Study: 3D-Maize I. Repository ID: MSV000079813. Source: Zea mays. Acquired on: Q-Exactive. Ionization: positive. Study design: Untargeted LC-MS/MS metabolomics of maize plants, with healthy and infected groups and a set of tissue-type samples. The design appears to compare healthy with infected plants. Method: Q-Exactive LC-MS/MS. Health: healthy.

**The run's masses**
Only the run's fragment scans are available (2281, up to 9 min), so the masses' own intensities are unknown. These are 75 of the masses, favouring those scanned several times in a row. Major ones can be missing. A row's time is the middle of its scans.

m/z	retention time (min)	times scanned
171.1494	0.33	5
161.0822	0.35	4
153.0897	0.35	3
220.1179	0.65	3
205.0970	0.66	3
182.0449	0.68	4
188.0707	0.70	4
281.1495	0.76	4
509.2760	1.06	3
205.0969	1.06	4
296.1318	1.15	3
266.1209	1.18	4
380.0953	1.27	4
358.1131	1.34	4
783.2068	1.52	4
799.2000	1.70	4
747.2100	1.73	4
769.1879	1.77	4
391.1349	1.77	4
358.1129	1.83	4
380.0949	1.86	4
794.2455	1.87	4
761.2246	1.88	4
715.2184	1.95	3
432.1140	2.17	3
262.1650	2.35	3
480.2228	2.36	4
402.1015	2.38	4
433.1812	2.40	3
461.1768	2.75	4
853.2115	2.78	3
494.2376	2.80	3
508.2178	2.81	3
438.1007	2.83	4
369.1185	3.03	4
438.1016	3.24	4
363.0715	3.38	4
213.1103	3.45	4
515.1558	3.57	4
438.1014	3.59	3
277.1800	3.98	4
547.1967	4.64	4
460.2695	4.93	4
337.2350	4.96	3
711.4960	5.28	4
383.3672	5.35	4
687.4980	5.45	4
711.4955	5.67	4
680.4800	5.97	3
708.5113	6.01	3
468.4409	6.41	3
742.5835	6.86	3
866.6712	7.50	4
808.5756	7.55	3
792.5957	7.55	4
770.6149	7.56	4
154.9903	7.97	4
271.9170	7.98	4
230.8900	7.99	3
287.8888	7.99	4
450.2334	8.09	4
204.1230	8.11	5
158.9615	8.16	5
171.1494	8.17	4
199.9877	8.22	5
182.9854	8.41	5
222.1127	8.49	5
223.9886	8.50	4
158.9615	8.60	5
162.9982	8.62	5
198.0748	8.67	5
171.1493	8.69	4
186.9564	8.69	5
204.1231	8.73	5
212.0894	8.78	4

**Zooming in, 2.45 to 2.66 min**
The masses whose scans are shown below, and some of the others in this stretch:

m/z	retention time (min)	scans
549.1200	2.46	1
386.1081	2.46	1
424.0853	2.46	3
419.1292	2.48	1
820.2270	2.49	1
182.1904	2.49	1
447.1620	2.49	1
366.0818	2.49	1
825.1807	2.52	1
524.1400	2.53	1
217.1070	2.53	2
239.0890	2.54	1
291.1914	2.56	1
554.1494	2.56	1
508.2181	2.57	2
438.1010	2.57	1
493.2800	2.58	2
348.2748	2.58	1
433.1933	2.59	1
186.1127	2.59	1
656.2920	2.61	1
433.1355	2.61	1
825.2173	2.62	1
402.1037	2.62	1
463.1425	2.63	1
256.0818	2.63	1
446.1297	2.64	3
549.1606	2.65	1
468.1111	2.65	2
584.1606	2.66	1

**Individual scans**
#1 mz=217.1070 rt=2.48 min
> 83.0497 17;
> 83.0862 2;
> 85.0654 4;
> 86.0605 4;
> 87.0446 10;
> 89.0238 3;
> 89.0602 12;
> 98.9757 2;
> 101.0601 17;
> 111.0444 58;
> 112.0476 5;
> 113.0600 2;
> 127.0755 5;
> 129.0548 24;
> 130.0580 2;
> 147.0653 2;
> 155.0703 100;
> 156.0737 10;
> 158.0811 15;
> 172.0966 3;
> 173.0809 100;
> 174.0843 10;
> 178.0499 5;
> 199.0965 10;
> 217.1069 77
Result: Tentatively Lactone G (AA-DEG), O=C1CCCCC(=O)OCCOCCO1 or a related isomer (C10H16O5, [M+H]+).
Peak formulas, by exact mass:
  83.0497 C5H7O+ (C5H10O4 lost)
  87.0446 C4H7O2+ (C6H10O3 lost)
  89.0602 C4H9O2+ (C6H8O3 lost)
  101.0601 C5H9O2+ (C5H8O3 lost)
  111.0444 C6H7O2+ (C4H10O3 lost)
  127.0755 C7H11O2+ (C3H6O3 lost)
  129.0548 C6H9O3+ (C4H8O2 lost)
  155.0703 C8H11O3+ (C2H6O2 lost)
  173.0809 C8H13O4+ (C2H4O lost)
  199.0965 C10H15O4+ (H2O lost)
  217.1069 precursor
Structure candidates for C10H16O5 [M+H]+, most likely first:
  Lactone G (AA-DEG), O=C1CCCCC(=O)OCCOCCO1, p=0.31
  other, p=0.69

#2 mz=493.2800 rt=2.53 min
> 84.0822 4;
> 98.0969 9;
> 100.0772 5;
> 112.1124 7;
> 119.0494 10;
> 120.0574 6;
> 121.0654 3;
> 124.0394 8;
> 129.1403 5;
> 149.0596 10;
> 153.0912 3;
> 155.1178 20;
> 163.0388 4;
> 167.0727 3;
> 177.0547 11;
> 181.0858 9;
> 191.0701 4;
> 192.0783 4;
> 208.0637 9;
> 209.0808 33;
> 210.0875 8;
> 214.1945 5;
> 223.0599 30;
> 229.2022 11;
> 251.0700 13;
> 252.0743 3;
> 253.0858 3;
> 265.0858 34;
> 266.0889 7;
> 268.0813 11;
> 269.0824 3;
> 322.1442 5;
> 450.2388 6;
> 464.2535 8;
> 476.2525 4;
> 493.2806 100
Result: Tentatively O=C1C2c3cc(ccc3OC2c2ccc(O)cc2)C2CC(O)=NCCCN1CCCCNCCCN2 or a related isomer (C28H36N4O4, [M+H]+).
Peak formulas, by exact mass:
  98.0969 C6H12N+
  112.1124 C7H14N+
  119.0494 C8H7O+
  120.0574 C8H8O+•
  121.0654 C8H9O+
  124.0394 C6H6NO2+
  149.0596 C9H9O2+
  153.0912 C9H13O2+
  155.1178 C8H15N2O+
  163.0388 C9H7O3+
  167.0727 C12H9N+•
  177.0547 C10H9O3+
  181.0858 C10H13O3+
  191.0701 C11H11O3+
  192.0783 C11H12O3+•
  208.0637 C13H8N2O+•
  209.0808 C11H13O4+
  210.0875 C9H12N3O3+
  223.0599 C9H9N3O4+•
  229.2022 C11H25N4O+
  251.0700 C16H11O3+
  253.0858 C16H13O3+
  265.0858 C17H13O3+
  322.1442 C20H20NO3+ (C8H17N3O lost)
  450.2388 C26H32N3O4+ (C2H5N lost)
  464.2535 C27H34N3O4+ (CH3N lost)
  493.2806 precursor
Structure candidates for C28H36N4O4 [M+H]+, most likely first:
  O=C1C2c3cc(ccc3OC2c2ccc(O)cc2)C2CC(O)=NCCCN1CCCCNCCCN2, p=0.38
  O=C1CC2NCCCNCCCCN(CCCN1)C(=O)C=Cc1ccc(O)c(c1)Oc1ccc2cc1, p=0.12
  O=C1CC2NCCCNCCCCN(CCCN1)C(=O)C1c3c(cccc32)OC1c1ccc(O)cc1, p=0.06
  other, p=0.44

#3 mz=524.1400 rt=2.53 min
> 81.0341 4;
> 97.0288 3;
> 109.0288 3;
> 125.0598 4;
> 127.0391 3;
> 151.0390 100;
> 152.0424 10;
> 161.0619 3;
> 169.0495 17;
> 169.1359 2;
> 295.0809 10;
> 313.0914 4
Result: Composition C23H26NO13+; not identified further.
Peak formulas, by exact mass:
  125.0598 C7H9O2+
  151.0390 C8H7O3+
  169.0495 C8H9O4+
  295.0809 C14H15O7+
  313.0914 C14H17O8+

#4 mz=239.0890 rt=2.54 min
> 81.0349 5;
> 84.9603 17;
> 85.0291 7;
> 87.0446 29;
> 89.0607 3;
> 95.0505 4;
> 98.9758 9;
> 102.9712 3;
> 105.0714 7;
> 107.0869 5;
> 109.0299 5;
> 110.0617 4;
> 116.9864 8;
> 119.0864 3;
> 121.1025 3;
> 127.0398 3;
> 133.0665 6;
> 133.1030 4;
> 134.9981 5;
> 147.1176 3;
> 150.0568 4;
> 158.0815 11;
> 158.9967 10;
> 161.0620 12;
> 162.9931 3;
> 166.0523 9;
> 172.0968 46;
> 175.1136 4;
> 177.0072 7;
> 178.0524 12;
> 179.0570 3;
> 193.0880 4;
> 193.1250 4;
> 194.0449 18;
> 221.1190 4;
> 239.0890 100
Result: Tentative composition C10H16NaO5+. This ion alone may not settle the call.

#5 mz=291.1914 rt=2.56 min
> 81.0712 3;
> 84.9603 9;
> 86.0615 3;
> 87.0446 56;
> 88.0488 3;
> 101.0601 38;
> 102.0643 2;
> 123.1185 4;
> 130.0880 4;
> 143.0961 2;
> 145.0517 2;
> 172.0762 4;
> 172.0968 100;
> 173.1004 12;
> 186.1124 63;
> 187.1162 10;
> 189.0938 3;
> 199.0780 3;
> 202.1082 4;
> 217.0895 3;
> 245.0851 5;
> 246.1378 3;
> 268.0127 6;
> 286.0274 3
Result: Fragments with one fitting formula: 101.0601 C5H9O2+, 87.0446 C4H7O2+. Tentative formulas, best first: C13H27N2O5+, score 0.48.

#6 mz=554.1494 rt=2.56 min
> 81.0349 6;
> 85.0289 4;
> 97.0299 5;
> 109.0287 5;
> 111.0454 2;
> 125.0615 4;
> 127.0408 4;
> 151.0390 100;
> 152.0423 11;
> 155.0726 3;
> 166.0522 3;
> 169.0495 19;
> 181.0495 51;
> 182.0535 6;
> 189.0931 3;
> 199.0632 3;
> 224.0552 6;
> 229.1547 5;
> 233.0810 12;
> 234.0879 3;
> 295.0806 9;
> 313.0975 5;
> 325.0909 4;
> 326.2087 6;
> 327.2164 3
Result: Composition C24H28NO14+; not identified further.
Peak formulas, by exact mass:
  85.0289 C4H5O2+
  109.0287 C6H5O2+
  151.0390 C8H7O3+
  169.0495 C8H9O4+
  181.0495 C9H9O4+
  224.0552 C10H10NO5+
  233.0810 C13H13O4+
  295.0806 C14H15O7+

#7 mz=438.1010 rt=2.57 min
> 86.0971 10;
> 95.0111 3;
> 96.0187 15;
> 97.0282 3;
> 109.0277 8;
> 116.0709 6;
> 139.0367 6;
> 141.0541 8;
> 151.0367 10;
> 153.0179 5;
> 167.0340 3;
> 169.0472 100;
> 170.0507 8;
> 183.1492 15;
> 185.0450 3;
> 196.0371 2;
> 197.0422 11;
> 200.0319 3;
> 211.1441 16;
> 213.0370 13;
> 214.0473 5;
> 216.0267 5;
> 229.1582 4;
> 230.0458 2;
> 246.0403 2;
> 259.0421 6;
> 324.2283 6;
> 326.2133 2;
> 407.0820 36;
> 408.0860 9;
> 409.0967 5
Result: Likely formula C17H21NO11 ([M+Na]+, ion C17H21NNaO11+). This ion alone may not settle the call.
Peak formulas, by exact mass:
  86.0971 C5H12N+
  116.0709 C5H10NO2+
  139.0367 C5H8NaO3+
  141.0541 C7H9O3+
  151.0367 C6H8NaO3+
  153.0179 C7H5O4+
  169.0472 C6H10NaO4+
  197.0422 C7H10NaO5+
  213.0370 C7H10NaO6+
  214.0473 C10H9NNaO3+
  216.0267 C9H7NNaO4+
  259.0421 C8H12NaO8+ (C9H9NO3 lost)
  407.0820 C16H18NNaO10+•

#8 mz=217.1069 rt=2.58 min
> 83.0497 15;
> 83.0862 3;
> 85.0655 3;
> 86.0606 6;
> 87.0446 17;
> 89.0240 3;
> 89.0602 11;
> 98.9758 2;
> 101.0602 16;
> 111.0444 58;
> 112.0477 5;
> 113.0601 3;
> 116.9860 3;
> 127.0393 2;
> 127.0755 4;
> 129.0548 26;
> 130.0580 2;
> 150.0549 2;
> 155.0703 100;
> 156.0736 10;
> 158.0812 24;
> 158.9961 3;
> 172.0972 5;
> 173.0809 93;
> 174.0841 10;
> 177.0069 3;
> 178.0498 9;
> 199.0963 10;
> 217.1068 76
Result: Tentatively Lactone G (AA-DEG), O=C1CCCCC(=O)OCCOCCO1 or a related isomer (C10H16O5, [M+H]+).
Peak formulas, by exact mass:
  83.0497 C5H7O+ (C5H10O4 lost)
  87.0446 C4H7O2+ (C6H10O3 lost)
  89.0602 C4H9O2+ (C6H8O3 lost)
  101.0602 C5H9O2+ (C5H8O3 lost)
  111.0444 C6H7O2+ (C4H10O3 lost)
  127.0755 C7H11O2+ (C3H6O3 lost)
  129.0548 C6H9O3+ (C4H8O2 lost)
  155.0703 C8H11O3+ (C2H6O2 lost)
  173.0809 C8H13O4+ (C2H4O lost)
  199.0963 C10H15O4+ (H2O lost)
  217.1068 precursor
Structure candidates for C10H16O5 [M+H]+, most likely first:
  Lactone G (AA-DEG), O=C1CCCCC(=O)OCCOCCO1, p=0.31
  other, p=0.69

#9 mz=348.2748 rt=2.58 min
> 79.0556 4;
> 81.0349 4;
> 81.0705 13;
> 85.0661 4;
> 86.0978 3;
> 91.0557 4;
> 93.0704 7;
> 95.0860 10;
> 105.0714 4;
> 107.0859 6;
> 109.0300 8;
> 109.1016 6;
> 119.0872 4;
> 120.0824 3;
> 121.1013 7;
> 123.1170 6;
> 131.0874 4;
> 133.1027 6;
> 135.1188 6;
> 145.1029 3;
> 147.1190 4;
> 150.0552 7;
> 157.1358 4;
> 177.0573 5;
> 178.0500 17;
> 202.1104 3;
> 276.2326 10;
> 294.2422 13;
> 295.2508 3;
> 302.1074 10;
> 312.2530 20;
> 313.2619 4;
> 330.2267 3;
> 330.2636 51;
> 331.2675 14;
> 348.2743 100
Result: Likely formula C18H37NO5 ([M+H]+, ion C18H38NO5+).
Peak formulas, by exact mass:
  81.0705 C6H9+
  93.0704 C7H9+
  95.0860 C7H11+
  107.0859 C8H11+
  109.1016 C8H13+
  121.1013 C9H13+
  123.1170 C9H15+
  276.2326 C18H30NO+
  294.2422 C18H32NO2+ (3 H2O lost)
  312.2530 C18H34NO3+ (2 H2O lost)
  330.2636 C18H36NO4+ (H2O lost)
  348.2743 precursor

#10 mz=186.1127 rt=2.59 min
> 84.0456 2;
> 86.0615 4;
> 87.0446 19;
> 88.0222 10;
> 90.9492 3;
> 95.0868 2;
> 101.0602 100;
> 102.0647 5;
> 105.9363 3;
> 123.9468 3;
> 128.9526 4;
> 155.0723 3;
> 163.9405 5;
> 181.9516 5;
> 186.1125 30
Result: Tentative composition C9H16NO3+.
Peak formulas, by exact mass:
  87.0446 C4H7O2+ (C5H9NO lost)
  101.0602 C5H9O2+ (C4H7NO lost)
  186.1125 precursor

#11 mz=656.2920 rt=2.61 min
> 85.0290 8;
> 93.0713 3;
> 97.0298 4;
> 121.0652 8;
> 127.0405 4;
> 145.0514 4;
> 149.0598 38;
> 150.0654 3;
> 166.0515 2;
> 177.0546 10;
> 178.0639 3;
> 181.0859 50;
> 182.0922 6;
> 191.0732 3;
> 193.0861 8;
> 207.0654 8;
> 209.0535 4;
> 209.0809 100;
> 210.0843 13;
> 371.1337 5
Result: Likely formula C31H42O14 ([M+NH4]+, ion C31H46NO14+).
Peak formulas, by exact mass:
  85.0290 C4H5O2+
  121.0652 C8H9O+
  149.0598 C9H9O2+
  177.0546 C10H9O3+
  181.0859 C10H13O3+
  193.0861 C11H13O3+
  207.0654 C11H11O4+
  209.0809 C11H13O4+
  371.1337 C17H23O9+

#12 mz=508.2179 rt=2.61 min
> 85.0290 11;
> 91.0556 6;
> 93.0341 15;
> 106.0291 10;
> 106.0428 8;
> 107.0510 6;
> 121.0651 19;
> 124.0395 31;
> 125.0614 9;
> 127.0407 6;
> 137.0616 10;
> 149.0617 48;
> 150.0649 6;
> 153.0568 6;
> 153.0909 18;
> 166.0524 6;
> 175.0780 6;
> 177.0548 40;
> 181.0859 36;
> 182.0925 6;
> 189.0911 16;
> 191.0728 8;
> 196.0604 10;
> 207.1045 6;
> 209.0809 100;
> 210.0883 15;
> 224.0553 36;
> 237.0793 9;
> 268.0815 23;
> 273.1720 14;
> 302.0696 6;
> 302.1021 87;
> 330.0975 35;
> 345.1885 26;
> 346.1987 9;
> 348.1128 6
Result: Tentative composition C25H34NO10+. This scan alone may not settle the call.
Peak formulas, by exact mass:
  85.0290 C4H5O2+
  93.0341 C6H5O+
  121.0651 C8H9O+
  153.0909 C9H13O2+
  177.0548 C10H9O3+
  181.0859 C10H13O3+
  189.0911 C12H13O2+
  196.0604 C9H10NO4+
  209.0809 C11H13O4+
  210.0883 C11H14O4+•
  224.0553 C10H10NO5+
  268.0815 C12H14NO6+
  273.1720 C17H23NO2+•
  302.1021 C16H16NO5+
  330.0975 C17H16NO6+ (C8H18O4 lost)

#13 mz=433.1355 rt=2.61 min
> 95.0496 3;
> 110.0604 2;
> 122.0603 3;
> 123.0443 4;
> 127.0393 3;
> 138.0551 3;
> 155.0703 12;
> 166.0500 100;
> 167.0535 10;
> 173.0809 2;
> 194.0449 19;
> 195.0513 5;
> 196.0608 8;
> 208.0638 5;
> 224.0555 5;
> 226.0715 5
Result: Tentative formulas, best first: C19H21N4O8+, score 0.37.

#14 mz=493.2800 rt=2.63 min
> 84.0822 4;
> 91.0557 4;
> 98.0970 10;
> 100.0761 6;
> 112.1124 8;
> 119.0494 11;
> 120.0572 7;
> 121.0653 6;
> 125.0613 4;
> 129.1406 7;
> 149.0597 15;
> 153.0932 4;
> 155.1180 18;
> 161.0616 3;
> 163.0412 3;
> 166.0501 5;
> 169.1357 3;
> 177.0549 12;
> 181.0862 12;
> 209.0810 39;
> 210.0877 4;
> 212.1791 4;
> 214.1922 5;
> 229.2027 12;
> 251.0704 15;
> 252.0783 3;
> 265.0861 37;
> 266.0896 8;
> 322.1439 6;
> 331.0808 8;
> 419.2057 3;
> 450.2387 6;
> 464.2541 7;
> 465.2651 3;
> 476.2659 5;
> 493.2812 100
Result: Tentatively O=C1C2c3cc(ccc3OC2c2ccc(O)cc2)C2CC(O)=NCCCN1CCCCNCCCN2 or a related isomer (C28H36N4O4, [M+H]+). This scan alone may not settle the call.
Peak formulas, by exact mass:
  98.0970 C6H12N+
  100.0761 C5H10NO+
  112.1124 C7H14N+
  119.0494 C8H7O+
  120.0572 C8H8O+•
  121.0653 C8H9O+
  149.0597 C9H9O2+
  155.1180 C8H15N2O+
  166.0501 C8H8NO3+
  177.0549 C10H9O3+
  181.0862 C10H13O3+
  209.0810 C11H13O4+
  210.0877 C9H12N3O3+
  214.1922 C11H24N3O+
  229.2027 C11H25N4O+
  251.0704 C16H11O3+
  252.0783 C14H10N3O2+
  265.0861 C17H13O3+
  322.1439 C20H20NO3+ (C8H17N3O lost)
  450.2387 C26H32N3O4+ (C2H5N lost)
  464.2541 C27H34N3O4+ (CH3N lost)
  493.2812 precursor
Structure candidates for C28H36N4O4 [M+H]+, most likely first:
  O=C1C2c3cc(ccc3OC2c2ccc(O)cc2)C2CC(O)=NCCCN1CCCCNCCCN2, p=0.28
  O=C1CC2NCCCNCCCCN(CCCN1)C(=O)C=Cc1ccc(O)c(c1)Oc1ccc2cc1, p=0.10
  O=C1CC2NCCCNCCCCN(CCCN1)C(=O)C1c3c(cccc32)OC1c1ccc(O)cc1, p=0.09
  O=C1CC2NCCCCNCCCN(CCCN1)C(=O)C1c3cc2ccc3OC1c1ccc(O)cc1, p=0.05
  other, p=0.48

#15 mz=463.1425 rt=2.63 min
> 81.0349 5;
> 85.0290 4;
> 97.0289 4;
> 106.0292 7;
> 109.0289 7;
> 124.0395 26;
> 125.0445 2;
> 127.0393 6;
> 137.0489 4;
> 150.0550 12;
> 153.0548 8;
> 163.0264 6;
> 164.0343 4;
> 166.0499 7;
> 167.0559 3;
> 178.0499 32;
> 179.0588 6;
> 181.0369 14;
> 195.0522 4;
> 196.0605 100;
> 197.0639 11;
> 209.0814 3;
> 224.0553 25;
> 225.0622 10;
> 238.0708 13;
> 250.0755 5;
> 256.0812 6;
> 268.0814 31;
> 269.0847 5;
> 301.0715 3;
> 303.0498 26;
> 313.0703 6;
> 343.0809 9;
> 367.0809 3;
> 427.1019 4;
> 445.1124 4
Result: Fragments with one fitting formula: 127.0393 C6H7O3+, 109.0289 C6H5O2+.

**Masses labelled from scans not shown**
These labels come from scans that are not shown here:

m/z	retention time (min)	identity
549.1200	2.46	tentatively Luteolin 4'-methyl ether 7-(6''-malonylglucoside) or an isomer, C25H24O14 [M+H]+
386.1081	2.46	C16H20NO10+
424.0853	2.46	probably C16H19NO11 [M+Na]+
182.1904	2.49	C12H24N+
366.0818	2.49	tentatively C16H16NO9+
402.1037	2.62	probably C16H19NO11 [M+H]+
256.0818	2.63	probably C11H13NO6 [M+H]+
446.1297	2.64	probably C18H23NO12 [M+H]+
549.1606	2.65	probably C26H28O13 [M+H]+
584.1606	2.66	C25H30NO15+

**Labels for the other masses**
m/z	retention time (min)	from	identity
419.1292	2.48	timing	probably [M+NH4]+ of the molecule that gives 424.0853 (C16H19NO11)
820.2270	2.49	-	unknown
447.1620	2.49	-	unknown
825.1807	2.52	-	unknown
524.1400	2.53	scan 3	C23H26NO13+
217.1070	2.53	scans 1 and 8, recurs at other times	tentatively Lactone G (AA-DEG) or an isomer, C10H16O5 [M+H]+, usually a lab contaminant (perhaps background, or a peak's tail)
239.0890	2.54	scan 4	tentatively C10H16NaO5+
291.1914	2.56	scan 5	unknown
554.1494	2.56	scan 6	C24H28NO14+
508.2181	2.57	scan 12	tentatively C25H34NO10+
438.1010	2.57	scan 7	probably C17H21NO11 [M+Na]+
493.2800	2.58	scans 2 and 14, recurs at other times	tentatively O=C1C2c3cc(ccc3OC2c2ccc(O)cc2)C2CC(O)=NCCCN1CCCCNCCCN2 or an isomer, C28H36N4O4 [M+H]+ (perhaps background, or a peak's tail)
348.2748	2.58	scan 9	probably C18H37NO5 [M+H]+
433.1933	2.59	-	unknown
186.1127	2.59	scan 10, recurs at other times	tentatively C9H16NO3+ (perhaps background, or a peak's tail)
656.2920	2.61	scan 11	probably C31H42O14 [M+NH4]+
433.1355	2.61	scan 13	unknown
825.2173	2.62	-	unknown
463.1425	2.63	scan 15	unknown
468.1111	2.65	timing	probably [M+Na]+ of the molecule that gives 446.1297 (C18H23NO12)

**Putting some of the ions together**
- At 2.46 min, 2 masses probably come from one molecule, C16H19NO11: 424.0853 [M+Na]+ and 419.1292 [M+NH4]+.
- At 2.64 min, 2 masses probably come from one molecule, C18H23NO12: 446.1297 [M+H]+ and 468.1111 [M+Na]+.